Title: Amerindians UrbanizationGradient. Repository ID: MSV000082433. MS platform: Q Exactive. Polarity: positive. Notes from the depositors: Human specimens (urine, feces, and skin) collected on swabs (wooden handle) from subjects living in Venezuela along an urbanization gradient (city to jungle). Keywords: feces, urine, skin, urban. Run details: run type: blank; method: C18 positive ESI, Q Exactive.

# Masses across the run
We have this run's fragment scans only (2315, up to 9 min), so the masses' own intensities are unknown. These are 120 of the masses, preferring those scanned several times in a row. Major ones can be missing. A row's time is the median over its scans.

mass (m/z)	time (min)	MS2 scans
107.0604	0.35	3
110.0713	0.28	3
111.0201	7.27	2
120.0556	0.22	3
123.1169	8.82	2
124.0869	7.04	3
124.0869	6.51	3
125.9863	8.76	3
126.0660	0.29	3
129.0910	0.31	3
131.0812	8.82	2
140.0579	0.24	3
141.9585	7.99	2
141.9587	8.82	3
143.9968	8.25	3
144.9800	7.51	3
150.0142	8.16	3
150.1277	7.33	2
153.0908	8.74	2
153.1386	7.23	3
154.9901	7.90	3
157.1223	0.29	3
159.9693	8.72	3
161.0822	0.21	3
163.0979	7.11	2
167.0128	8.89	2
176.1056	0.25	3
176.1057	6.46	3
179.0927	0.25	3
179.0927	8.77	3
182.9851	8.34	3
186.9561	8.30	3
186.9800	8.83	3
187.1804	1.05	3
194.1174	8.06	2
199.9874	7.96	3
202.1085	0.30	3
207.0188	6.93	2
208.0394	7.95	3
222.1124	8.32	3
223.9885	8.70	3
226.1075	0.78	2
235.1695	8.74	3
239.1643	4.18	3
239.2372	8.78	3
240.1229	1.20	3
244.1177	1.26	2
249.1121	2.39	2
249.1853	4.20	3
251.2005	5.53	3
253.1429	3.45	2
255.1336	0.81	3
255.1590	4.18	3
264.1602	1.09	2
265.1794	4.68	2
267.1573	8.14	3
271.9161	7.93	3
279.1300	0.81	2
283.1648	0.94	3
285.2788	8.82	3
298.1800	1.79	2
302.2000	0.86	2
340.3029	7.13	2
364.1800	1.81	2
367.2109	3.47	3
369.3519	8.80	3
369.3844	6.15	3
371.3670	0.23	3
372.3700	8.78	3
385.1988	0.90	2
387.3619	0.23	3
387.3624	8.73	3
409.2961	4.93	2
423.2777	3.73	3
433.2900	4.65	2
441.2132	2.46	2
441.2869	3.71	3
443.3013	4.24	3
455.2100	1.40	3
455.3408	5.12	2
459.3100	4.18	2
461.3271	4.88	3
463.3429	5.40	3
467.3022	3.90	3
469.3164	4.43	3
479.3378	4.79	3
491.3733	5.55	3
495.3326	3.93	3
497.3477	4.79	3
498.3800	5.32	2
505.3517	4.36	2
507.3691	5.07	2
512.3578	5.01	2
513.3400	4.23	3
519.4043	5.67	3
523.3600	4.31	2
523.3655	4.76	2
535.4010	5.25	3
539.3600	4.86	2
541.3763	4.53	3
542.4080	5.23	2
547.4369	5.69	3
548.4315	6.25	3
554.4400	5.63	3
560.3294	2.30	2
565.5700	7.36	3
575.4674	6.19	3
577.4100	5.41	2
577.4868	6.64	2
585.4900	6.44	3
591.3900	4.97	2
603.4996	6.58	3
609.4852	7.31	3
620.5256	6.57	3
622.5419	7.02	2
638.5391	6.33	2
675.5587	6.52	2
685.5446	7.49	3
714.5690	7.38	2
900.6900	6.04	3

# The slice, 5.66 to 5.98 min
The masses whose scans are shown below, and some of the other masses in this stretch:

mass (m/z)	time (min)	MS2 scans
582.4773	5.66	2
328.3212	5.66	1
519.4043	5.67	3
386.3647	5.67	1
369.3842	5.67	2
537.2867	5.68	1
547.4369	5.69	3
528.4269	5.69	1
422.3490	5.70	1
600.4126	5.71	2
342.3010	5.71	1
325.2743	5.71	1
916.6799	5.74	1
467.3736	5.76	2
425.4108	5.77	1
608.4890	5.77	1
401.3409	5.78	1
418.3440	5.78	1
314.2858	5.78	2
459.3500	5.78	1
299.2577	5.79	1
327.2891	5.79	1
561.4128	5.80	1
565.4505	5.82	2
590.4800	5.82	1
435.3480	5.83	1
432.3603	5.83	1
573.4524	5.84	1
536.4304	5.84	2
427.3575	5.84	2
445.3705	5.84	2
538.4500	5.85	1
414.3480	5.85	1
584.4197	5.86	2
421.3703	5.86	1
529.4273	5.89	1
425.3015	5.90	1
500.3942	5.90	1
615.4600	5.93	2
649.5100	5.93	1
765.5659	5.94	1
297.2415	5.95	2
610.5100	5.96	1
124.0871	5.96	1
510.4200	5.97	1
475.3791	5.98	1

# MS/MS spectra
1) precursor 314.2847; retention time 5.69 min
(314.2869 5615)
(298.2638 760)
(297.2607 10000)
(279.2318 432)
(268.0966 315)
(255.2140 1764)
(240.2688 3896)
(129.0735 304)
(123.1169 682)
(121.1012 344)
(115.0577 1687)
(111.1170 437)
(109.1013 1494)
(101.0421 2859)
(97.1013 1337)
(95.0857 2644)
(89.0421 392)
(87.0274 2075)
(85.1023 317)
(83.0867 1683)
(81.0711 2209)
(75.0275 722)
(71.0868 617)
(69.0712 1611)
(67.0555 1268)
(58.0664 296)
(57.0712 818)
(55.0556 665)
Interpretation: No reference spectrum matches. No confident formula. Low-mass fragments fit 123.1169 C9H15+, 109.1013 C8H13+, 97.1013 C7H13+, 95.0857 C7H11+, 83.0867 C6H11+, 81.0711 C6H9+.

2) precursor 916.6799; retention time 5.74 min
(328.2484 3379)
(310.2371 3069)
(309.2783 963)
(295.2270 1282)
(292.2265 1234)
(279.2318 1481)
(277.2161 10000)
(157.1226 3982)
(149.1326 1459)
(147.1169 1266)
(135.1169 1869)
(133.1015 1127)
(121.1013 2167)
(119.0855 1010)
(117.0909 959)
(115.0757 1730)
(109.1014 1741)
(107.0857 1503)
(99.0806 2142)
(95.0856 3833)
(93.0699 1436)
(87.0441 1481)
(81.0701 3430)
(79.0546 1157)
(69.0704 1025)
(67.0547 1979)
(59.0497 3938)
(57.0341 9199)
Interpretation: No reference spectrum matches. No confident formula. Low-mass fragments fit 149.1326 C11H17+, 147.1169 C11H15+, 135.1169 C10H15+, 119.0855 C9H11+, 109.1014 C8H13+, 107.0857 C8H11+, 95.0856 C7H11+, 93.0699 C7H9+, 87.0441 C4H7O2+, 81.0701 C6H9+, 79.0546 C6H7+, 69.0704 C5H9+, 67.0547 C5H7+, 59.0497 C3H7O+, 57.0341 C3H5O+.

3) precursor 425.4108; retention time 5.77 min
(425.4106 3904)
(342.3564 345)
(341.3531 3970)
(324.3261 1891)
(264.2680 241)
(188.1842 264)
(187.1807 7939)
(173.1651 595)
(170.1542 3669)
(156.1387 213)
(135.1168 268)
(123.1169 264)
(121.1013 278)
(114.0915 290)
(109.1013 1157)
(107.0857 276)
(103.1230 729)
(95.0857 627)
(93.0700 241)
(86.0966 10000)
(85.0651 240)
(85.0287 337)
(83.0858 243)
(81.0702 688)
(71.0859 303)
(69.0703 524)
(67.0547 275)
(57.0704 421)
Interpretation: Likely formula C26H52N2O2 ([M+H]+, ion C26H53N2O2+). Estimated probability 0.87. Likely class: Fatty Acyls.
Annotated peaks:
- 57.0704 = C4H9+
- 69.0703 = C5H9+
- 81.0702 = C6H9+
- 86.0966 = C5H12N+
- 95.0857 = C7H11+
- 103.1230 = C5H15N2+
- 109.1013 = C8H13+
- 170.1542 = C10H20NO+
- 173.1651 = C9H21N2O+
- 187.1807 = C10H23N2O+
- 324.3261 = C21H42NO+
- 341.3531 = C21H45N2O+
- 425.4106 = C26H53N2O2+ precursor

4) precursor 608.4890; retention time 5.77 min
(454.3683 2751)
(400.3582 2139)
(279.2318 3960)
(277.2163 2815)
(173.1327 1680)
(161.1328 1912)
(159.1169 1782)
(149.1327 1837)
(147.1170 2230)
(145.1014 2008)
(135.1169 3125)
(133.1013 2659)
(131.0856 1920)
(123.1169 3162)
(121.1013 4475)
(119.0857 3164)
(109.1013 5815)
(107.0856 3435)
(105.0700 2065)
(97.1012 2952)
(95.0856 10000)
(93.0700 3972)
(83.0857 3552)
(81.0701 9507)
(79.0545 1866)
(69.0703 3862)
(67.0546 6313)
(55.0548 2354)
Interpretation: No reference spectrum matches. Formula candidates: C36H66NO6+, score 0.69. If right, neutral C36H62O6, [M+NH4]+. If C36H66NO6+: assigned product ions: 400.3582 C27H46NO+, 279.2318 C18H31O2+, 277.2163 C18H29O2+, 173.1327 C13H17+, 161.1328 C12H17+, 159.1169 C12H15+, 149.1327 C11H17+, 147.1170 C11H15+, 145.1014 C11H13+, 135.1169 C10H15+, 131.0856 C10H11+, 123.1169 C9H15+, 119.0857 C9H11+, 109.1013 C8H13+, 107.0856 C8H11+, 105.0700 C8H9+, 97.1012 C7H13+, 95.0856 C7H11+, 93.0700 C7H9+, 83.0857 C6H11+, 81.0701 C6H9+, 79.0545 C6H7+, 69.0703 C5H9+, 67.0546 C5H7+, 55.0548 C4H7+.

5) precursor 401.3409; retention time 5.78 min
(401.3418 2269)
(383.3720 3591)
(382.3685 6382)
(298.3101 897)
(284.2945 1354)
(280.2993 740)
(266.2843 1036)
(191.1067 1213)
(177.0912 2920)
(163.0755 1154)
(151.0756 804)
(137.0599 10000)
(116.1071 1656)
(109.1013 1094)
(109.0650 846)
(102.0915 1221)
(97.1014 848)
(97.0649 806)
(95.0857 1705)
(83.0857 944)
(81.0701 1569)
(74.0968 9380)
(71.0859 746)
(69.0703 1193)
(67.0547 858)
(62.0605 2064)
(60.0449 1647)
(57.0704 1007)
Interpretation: Likely formula C27H44O2 ([M+H]+, ion C27H45O2+). Some main peaks are unassigned, so the spectrum may be mixed.

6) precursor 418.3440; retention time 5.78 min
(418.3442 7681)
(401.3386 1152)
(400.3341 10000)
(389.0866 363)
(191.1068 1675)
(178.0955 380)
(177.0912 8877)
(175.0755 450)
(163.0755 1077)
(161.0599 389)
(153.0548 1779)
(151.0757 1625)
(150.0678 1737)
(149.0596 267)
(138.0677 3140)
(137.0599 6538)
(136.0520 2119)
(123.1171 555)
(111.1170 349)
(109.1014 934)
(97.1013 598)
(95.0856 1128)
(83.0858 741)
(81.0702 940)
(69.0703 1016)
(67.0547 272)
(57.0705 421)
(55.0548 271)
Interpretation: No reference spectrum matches. Formula candidates: C25H44N3O2+, score 0.30; C23H49NO3P+, score 0.11. Losses from the precursor: H2O to 400.3341. Low-mass fragments fit 123.1171 C9H15+, 109.1014 C8H13+, 97.1013 C7H13+, 95.0856 C7H11+, 83.0858 C6H11+, 81.0702 C6H9+, 69.0703 C5H9+.

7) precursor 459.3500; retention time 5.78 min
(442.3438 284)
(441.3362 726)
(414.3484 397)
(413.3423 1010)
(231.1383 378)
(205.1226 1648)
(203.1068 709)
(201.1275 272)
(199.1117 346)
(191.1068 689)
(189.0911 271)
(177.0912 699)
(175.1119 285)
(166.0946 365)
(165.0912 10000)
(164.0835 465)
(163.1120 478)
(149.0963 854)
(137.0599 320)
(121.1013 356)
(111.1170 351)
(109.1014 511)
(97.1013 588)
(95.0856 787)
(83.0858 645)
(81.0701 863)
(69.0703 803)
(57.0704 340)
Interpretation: Likely formula C29H46O4 ([M+H]+, ion C29H47O4+). Estimated probability 0.73. Likely class: Prenol lipids.
Annotated peaks:
- 69.0703 = C5H9+
- 81.0701 = C6H9+
- 83.0858 = C6H11+
- 95.0856 = C7H11+
- 97.1013 = C7H13+
- 109.1014 = C8H13+
- 149.0963 = C10H13O+
- 163.1120 = C11H15O+
- 165.0912 = C10H13O2+
- 177.0912 = C11H13O2+
- 191.1068 = C12H15O2+
- 203.1068 = C13H15O2+
- 205.1226 = C13H17O2+
- 413.3423 = C28H45O2+
- 441.3362 = C29H45O3+
Possible structures for C29H46O4 [M+H]+ (probability):
- CC(=CCCC(C)CCCC(C)CCCC1(C)CCc2c(C)c(O)c(C)c(C)c2O1)C(=O)O (in silico), p=0.14
- Cc1c(C)c2c(c(C=O)c1O)CCC(C)(C(=O)CCC(C)CCCC(C)CCCC(C)C)O2, p=0.10
- not listed, p=0.76

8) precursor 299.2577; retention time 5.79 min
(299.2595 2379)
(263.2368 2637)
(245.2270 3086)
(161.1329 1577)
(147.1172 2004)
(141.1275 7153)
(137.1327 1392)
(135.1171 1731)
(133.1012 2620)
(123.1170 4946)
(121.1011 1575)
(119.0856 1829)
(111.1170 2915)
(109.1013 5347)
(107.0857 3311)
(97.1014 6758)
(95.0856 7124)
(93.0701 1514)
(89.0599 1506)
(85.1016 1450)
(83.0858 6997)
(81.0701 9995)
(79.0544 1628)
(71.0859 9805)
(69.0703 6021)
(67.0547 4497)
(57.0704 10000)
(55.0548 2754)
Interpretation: Likely formula C18H34O3 ([M+H]+, ion C18H35O3+). Estimated probability 0.83. Likely class: Fatty Acyls.
Annotated peaks:
- 55.0548 = C4H7+
- 57.0704 = C4H9+
- 67.0547 = C5H7+
- 69.0703 = C5H9+
- 71.0859 = C5H11+
- 79.0544 = C6H7+
- 81.0701 = C6H9+
- 83.0858 = C6H11+
- 85.1016 = C6H13+
- 93.0701 = C7H9+
- 95.0856 = C7H11+
- 97.1014 = C7H13+
- 107.0857 = C8H11+
- 109.1013 = C8H13+
- 111.1170 = C8H15+
- 119.0856 = C9H11+
- 123.1170 = C9H15+
- 135.1171 = C10H15+
- 137.1327 = C10H17+
- 141.1275 = C9H17O+
- 147.1172 = C11H15+
- 161.1329 = C12H17+
- 245.2270 = C18H29+
- 263.2368 = C18H31O+
- 299.2595 = C18H35O3+ precursor
Possible structures for C18H34O3 [M+H]+ (probability):
- 9-Oxooctadecanoic acid, CCCCCCCCCC(=O)CCCCCCCC(=O)O, p=0.46
- 10-Oxooctadecanoic acid, CCCCCCCCC(=O)CCCCCCCCC(=O)O, p=0.05
- FA 18:1+1O, CCCCCCCCC1OC1CCCCCCCC(=O)O, p=0.04
- not listed, p=0.45

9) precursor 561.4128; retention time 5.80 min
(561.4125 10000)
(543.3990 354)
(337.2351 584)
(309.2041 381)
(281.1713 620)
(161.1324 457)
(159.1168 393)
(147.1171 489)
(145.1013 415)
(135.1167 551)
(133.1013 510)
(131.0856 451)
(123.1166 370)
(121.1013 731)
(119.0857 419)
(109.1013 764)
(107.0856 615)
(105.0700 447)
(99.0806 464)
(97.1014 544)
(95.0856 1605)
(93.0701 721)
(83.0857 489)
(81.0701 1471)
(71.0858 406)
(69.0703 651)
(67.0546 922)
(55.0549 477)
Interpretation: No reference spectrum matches. Formula candidates: C29H57N2O8+, score 0.37. Low-mass fragments fit 161.1324 C12H17+, 159.1168 C12H15+, 147.1171 C11H15+, 145.1013 C11H13+, 135.1167 C10H15+, 131.0856 C10H11+, 123.1166 C9H15+, 119.0857 C9H11+, 109.1013 C8H13+, 107.0856 C8H11+, 105.0700 C8H9+, 97.1014 C7H13+, 95.0856 C7H11+, 93.0701 C7H9+, 83.0857 C6H11+, 81.0701 C6H9+, 71.0858 C5H11+, 69.0703 C5H9+, 67.0546 C5H7+, 55.0549 C4H7+.

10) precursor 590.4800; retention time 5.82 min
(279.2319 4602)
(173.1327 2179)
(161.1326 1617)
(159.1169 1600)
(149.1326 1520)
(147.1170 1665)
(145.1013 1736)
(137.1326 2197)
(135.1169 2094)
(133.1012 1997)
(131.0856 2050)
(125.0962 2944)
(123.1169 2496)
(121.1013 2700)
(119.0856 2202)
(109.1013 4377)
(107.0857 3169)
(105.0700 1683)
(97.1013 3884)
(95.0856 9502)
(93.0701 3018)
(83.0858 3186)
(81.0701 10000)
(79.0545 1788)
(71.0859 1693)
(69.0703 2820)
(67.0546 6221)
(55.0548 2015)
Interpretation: Ion formula probably C36H64NO5+. Estimated probability 0.54.
Annotated peaks:
- 55.0548 = C4H7+
- 67.0546 = C5H7+
- 69.0703 = C5H9+
- 71.0859 = C5H11+
- 79.0545 = C6H7+
- 81.0701 = C6H9+
- 83.0858 = C6H11+
- 93.0701 = C7H9+
- 95.0856 = C7H11+
- 97.1013 = C7H13+
- 105.0700 = C8H9+
- 107.0857 = C8H11+
- 109.1013 = C8H13+
- 119.0856 = C9H11+
- 123.1169 = C9H15+
- 125.0962 = C8H13O+
- 131.0856 = C10H11+
- 135.1169 = C10H15+
- 137.1326 = C10H17+
- 145.1013 = C11H13+
- 147.1170 = C11H15+
- 149.1326 = C11H17+
- 159.1169 = C12H15+
- 161.1326 = C12H17+
- 173.1327 = C13H17+
- 279.2319 = C18H31O2+

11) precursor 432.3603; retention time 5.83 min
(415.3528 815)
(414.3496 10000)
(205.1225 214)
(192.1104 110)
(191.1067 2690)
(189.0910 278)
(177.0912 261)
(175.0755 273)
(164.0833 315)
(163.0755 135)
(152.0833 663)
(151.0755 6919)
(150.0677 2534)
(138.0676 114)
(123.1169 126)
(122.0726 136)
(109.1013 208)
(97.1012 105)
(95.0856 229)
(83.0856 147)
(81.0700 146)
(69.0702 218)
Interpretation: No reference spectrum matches. Formula candidates: C26H46N3O2+, score 0.45. Losses from the precursor: H2O to 414.3496.

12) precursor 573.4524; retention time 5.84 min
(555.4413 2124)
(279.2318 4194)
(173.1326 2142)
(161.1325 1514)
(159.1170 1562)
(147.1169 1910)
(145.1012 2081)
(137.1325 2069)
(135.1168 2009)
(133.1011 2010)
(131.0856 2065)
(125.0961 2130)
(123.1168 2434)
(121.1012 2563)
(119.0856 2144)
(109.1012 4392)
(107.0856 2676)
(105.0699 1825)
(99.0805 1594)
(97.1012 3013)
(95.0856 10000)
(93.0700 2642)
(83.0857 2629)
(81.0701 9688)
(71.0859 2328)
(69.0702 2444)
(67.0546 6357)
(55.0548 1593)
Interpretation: Ion formula probably C34H62NaO5+. The call may need more than this one scan. Estimated probability 0.51.
Annotated peaks:
- 55.0548 = C4H7+
- 67.0546 = C5H7+
- 69.0702 = C5H9+
- 71.0859 = C5H11+
- 81.0701 = C6H9+
- 83.0857 = C6H11+
- 93.0700 = C7H9+
- 95.0856 = C7H11+
- 97.1012 = C7H13+
- 99.0805 = C6H11O+
- 105.0699 = C8H9+
- 107.0856 = C8H11+
- 109.1012 = C8H13+
- 119.0856 = C9H11+
- 123.1168 = C9H15+
- 125.0961 = C8H13O+
- 131.0856 = C10H11+
- 135.1168 = C10H15+
- 137.1325 = C10H17+
- 145.1012 = C11H13+
- 147.1169 = C11H15+
- 159.1170 = C12H15+
- 161.1325 = C12H17+
- 173.1326 = C13H17+
- 279.2318 = C18H31O2+
- 555.4413 = C34H60NaO4+

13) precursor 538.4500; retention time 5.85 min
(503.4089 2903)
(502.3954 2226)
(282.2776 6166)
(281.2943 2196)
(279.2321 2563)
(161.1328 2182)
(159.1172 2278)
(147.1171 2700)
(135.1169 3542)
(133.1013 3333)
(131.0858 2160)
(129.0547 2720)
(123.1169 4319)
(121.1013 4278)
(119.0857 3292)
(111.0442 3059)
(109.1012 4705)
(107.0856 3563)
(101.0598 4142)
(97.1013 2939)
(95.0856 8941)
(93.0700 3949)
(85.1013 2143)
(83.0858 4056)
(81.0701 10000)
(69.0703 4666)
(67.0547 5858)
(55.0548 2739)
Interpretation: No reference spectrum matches. Formula candidates: C32H60NO5+, score 0.52. If C32H60NO5+: fragment formulas: 503.4089 C32H55O4+, 282.2776 C18H36NO+, 279.2321 C18H31O2+, 161.1328 C12H17+, 159.1172 C12H15+, 147.1171 C11H15+, 135.1169 C10H15+, 131.0858 C10H11+, 129.0547 C6H9O3+, 123.1169 C9H15+, 119.0857 C9H11+, 111.0442 C6H7O2+, 109.1012 C8H13+, 107.0856 C8H11+, 101.0598 C5H9O2+, 97.1013 C7H13+, 95.0856 C7H11+, 93.0700 C7H9+, 85.1013 C6H13+, 83.0858 C6H11+, 81.0701 C6H9+, 69.0703 C5H9+, 67.0547 C5H7+, 55.0548 C4H7+.

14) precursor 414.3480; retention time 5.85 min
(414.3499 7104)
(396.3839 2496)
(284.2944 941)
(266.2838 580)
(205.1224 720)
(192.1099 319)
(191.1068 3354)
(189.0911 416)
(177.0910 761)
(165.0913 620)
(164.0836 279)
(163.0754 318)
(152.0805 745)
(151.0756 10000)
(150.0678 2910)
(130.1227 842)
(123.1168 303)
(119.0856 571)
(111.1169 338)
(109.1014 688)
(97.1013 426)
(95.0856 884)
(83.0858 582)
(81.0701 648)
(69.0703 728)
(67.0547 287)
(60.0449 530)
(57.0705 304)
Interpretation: Ion formula probably C28H45O2+. The selected precursor is its M+1 isotope peak. Estimated probability 0.74.

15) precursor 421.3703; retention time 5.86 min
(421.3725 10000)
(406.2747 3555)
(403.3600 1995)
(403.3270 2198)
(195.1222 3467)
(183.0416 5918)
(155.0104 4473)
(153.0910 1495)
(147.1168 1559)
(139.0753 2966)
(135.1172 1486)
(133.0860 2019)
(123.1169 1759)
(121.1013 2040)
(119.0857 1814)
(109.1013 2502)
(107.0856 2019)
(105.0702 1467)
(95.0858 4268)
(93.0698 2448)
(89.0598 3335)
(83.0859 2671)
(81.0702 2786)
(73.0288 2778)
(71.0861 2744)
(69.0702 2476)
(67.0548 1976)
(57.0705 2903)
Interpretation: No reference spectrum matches. No confident formula. Losses from the precursor: H2O to 403.3600. Low-mass fragments fit 147.1168 C11H15+, 135.1172 C10H15+, 123.1169 C9H15+, 119.0857 C9H11+, 109.1013 C8H13+, 107.0856 C8H11+, 105.0702 C8H9+, 95.0858 C7H11+, 93.0698 C7H9+, 89.0598 C4H9O2+, 83.0859 C6H11+, 81.0702 C6H9+, 73.0288 C3H5O2+, 71.0861 C5H11+, 69.0702 C5H9+, 67.0548 C5H7+, 57.0705 C4H9+. Possible markers: 89.0598 (polyethylene glycol unit).

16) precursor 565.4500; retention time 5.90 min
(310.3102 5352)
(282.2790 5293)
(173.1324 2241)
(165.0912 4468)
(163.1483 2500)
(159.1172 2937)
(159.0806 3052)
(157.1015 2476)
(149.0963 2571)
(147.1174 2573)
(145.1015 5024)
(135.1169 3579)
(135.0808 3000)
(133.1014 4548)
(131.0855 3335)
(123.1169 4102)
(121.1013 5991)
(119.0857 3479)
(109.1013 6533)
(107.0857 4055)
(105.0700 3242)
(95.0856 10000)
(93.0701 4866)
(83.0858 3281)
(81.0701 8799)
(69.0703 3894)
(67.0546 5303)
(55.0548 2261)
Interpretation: Ion formula probably C34H61O6+. Estimated probability 0.74.
Annotated peaks:
- 55.0548 = C4H7+
- 67.0546 = C5H7+
- 69.0703 = C5H9+
- 81.0701 = C6H9+
- 83.0858 = C6H11+
- 93.0701 = C7H9+
- 95.0856 = C7H11+
- 105.0700 = C8H9+
- 107.0857 = C8H11+
- 109.1013 = C8H13+
- 119.0857 = C9H11+
- 123.1169 = C9H15+
- 131.0855 = C10H11+
- 135.0808 = C9H11O+
- 135.1169 = C10H15+
- 145.1015 = C11H13+
- 147.1174 = C11H15+
- 149.0963 = C10H13O+
- 157.1015 = C12H13+
- 159.0806 = C11H11O+
- 159.1172 = C12H15+
- 163.1483 = C12H19+
- 165.0912 = C10H13O2+
- 173.1324 = C13H17+

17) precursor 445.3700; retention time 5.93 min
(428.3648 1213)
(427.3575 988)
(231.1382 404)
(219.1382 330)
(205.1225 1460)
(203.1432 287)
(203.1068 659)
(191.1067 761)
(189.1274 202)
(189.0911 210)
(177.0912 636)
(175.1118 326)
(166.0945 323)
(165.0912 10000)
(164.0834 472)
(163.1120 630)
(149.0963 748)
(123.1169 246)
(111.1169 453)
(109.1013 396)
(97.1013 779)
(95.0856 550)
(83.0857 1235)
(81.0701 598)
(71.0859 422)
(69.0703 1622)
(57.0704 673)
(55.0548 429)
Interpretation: Likely formula C29H48O3 ([M+H]+, ion C29H49O3+). Estimated probability 0.87. Likely class: Prenol lipids.
Annotated peaks:
- 55.0548 = C4H7+
- 57.0704 = C4H9+
- 69.0703 = C5H9+
- 71.0859 = C5H11+
- 81.0701 = C6H9+
- 83.0857 = C6H11+
- 95.0856 = C7H11+
- 97.1013 = C7H13+
- 111.1169 = C8H15+
- 149.0963 = C10H13O+
- 163.1120 = C11H15O+
- 165.0912 = C10H13O2+
- 177.0912 = C11H13O2+
- 191.1067 = C12H15O2+
- 203.1068 = C13H15O2+
- 205.1225 = C13H17O2+
- 231.1382 = C15H19O2+
- 427.3575 = C29H47O2+
- 428.3648 = C29H48O2+•
Possible structures for C29H48O3 [M+H]+ (probability):
- Cc1c(C)c2c(c(C)c1O)CC(=O)C(C)(CCCC(C)CCCC(C)CCCC(C)C)O2, p=0.17
- Cc1c(C)c2c(c(C)c1O)CCC(C)(CCCC(C)CCCC(C)CCCC1(C)CO1)O2 (in silico), p=0.06
- not listed, p=0.77

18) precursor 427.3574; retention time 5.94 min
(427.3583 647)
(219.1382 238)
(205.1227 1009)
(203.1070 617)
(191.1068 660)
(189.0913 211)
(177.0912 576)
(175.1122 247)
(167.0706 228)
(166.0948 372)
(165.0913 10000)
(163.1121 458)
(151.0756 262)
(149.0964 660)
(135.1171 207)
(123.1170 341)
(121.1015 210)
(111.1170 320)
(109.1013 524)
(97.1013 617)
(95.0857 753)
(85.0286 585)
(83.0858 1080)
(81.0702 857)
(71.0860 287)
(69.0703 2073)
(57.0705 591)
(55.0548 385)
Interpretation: Elutes with scan 17, and together they fit one molecule, C29H48O3, as [M+H]+ there and [M+H-H2O]+ here. Without that clue: [M+H]+ of C29H46O2; a weak lead is CC(C)=CCCC(C)=CCCC(C)CCCC1(C)CCc2c(C)c(O)c(C)c(C)c2O1 or something close to it. Estimated probability 0.51. Likely class: Prenol lipids.
Annotated peaks:
- 57.0705 = C4H9+
- 69.0703 = C5H9+
- 81.0702 = C6H9+
- 83.0858 = C6H11+
- 85.0286 = C4H5O2+
- 95.0857 = C7H11+
- 97.1013 = C7H13+
- 109.1013 = C8H13+
- 149.0964 = C10H13O+
- 163.1121 = C11H15O+
- 165.0913 = C10H13O2+
- 177.0912 = C11H13O2+
- 191.1068 = C12H15O2+
- 203.1070 = C13H15O2+
- 205.1227 = C13H17O2+
- 427.3583 = C29H47O2+ precursor
Possible structures for C29H46O2 [M+H]+ (probability):
- CC(C)=CCCC(C)=CCCC(C)CCCC1(C)CCc2c(C)c(O)c(C)c(C)c2O1, p=0.48
- not listed, p=0.52

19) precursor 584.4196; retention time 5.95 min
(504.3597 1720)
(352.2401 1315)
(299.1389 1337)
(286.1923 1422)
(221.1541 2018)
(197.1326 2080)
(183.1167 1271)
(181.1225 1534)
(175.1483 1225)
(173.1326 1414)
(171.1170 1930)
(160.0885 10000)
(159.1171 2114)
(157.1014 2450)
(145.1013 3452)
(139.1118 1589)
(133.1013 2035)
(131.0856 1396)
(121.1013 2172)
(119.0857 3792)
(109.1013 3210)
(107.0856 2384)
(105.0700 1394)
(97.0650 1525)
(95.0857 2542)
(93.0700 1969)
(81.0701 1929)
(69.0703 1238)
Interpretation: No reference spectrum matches. No confident formula. Low-mass fragments fit 173.1326 C13H17+, 171.1170 C13H15+, 159.1171 C12H15+, 157.1014 C12H13+, 145.1013 C11H13+, 131.0856 C10H11+, 119.0857 C9H11+, 109.1013 C8H13+, 107.0856 C8H11+, 105.0700 C8H9+, 95.0857 C7H11+, 93.0700 C7H9+, 81.0701 C6H9+, 69.0703 C5H9+.

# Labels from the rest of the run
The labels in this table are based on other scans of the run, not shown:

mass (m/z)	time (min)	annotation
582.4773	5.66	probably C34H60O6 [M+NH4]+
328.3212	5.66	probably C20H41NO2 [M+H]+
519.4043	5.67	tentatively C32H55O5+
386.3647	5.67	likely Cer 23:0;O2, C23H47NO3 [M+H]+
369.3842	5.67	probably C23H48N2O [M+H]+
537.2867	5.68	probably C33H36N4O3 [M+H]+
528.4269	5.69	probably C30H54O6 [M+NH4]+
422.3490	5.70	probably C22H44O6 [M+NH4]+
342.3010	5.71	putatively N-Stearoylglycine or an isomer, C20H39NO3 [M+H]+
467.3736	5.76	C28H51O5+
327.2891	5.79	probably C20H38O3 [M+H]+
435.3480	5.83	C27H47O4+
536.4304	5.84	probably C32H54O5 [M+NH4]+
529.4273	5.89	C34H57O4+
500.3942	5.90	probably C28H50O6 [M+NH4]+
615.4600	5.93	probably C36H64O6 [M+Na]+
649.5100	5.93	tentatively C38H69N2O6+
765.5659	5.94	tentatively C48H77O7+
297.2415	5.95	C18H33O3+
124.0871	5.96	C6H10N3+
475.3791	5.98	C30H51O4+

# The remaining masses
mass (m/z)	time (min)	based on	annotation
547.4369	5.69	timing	probably [M+H-H2O]+ of the molecule that gives 582.4773 (C34H60O6)
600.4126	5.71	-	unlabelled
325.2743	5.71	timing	probably [M+H-NH3]+ of the molecule that gives 342.3010 (putatively N-Stearoylglycine or an isomer)
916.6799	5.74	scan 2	unlabelled
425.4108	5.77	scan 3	probably C26H52N2O2 [M+H]+
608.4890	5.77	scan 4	unlabelled
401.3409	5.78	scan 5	probably C27H44O2 [M+H]+ (the spectrum may be mixed)
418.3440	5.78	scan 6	unlabelled
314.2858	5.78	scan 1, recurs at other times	unlabelled (perhaps background, or a peak's tail)
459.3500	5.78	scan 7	probably C29H46O4 [M+H]+
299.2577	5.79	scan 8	probably C18H34O3 [M+H]+
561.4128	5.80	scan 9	unlabelled
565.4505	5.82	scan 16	tentatively C34H61O6+
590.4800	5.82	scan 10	tentatively C36H64NO5+
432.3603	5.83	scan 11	unlabelled
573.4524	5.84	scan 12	tentatively C34H62NaO5+
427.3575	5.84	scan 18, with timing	tentatively CC(C)=CCCC(C)=CCCC(C)CCCC1(C)CCc2c(C)c(O)c(C)c(C)c2O1 or an isomer, C29H46O2 [M+H]+, though it may just be [M+H-H2O]+ of the molecule that gives 445.3705 (C29H48O3)
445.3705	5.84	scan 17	probably C29H48O3 [M+H]+
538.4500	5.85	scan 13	unlabelled
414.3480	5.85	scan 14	perhaps an isotope peak of C28H45O2+
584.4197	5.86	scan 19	unlabelled
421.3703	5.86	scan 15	unlabelled
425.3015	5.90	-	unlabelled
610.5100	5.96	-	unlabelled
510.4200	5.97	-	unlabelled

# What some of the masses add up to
- At 5.66 min, 2 masses probably come from one molecule, C34H60O6: 582.4773 [M+NH4]+ and 547.4369 [M+H-H2O]+.
- At 5.71 min, 2 masses probably come from one molecule, putatively N-Stearoylglycine or an isomer (C20H39NO3): 342.3010 [M+H]+ and 325.2743 [M+H-NH3]+.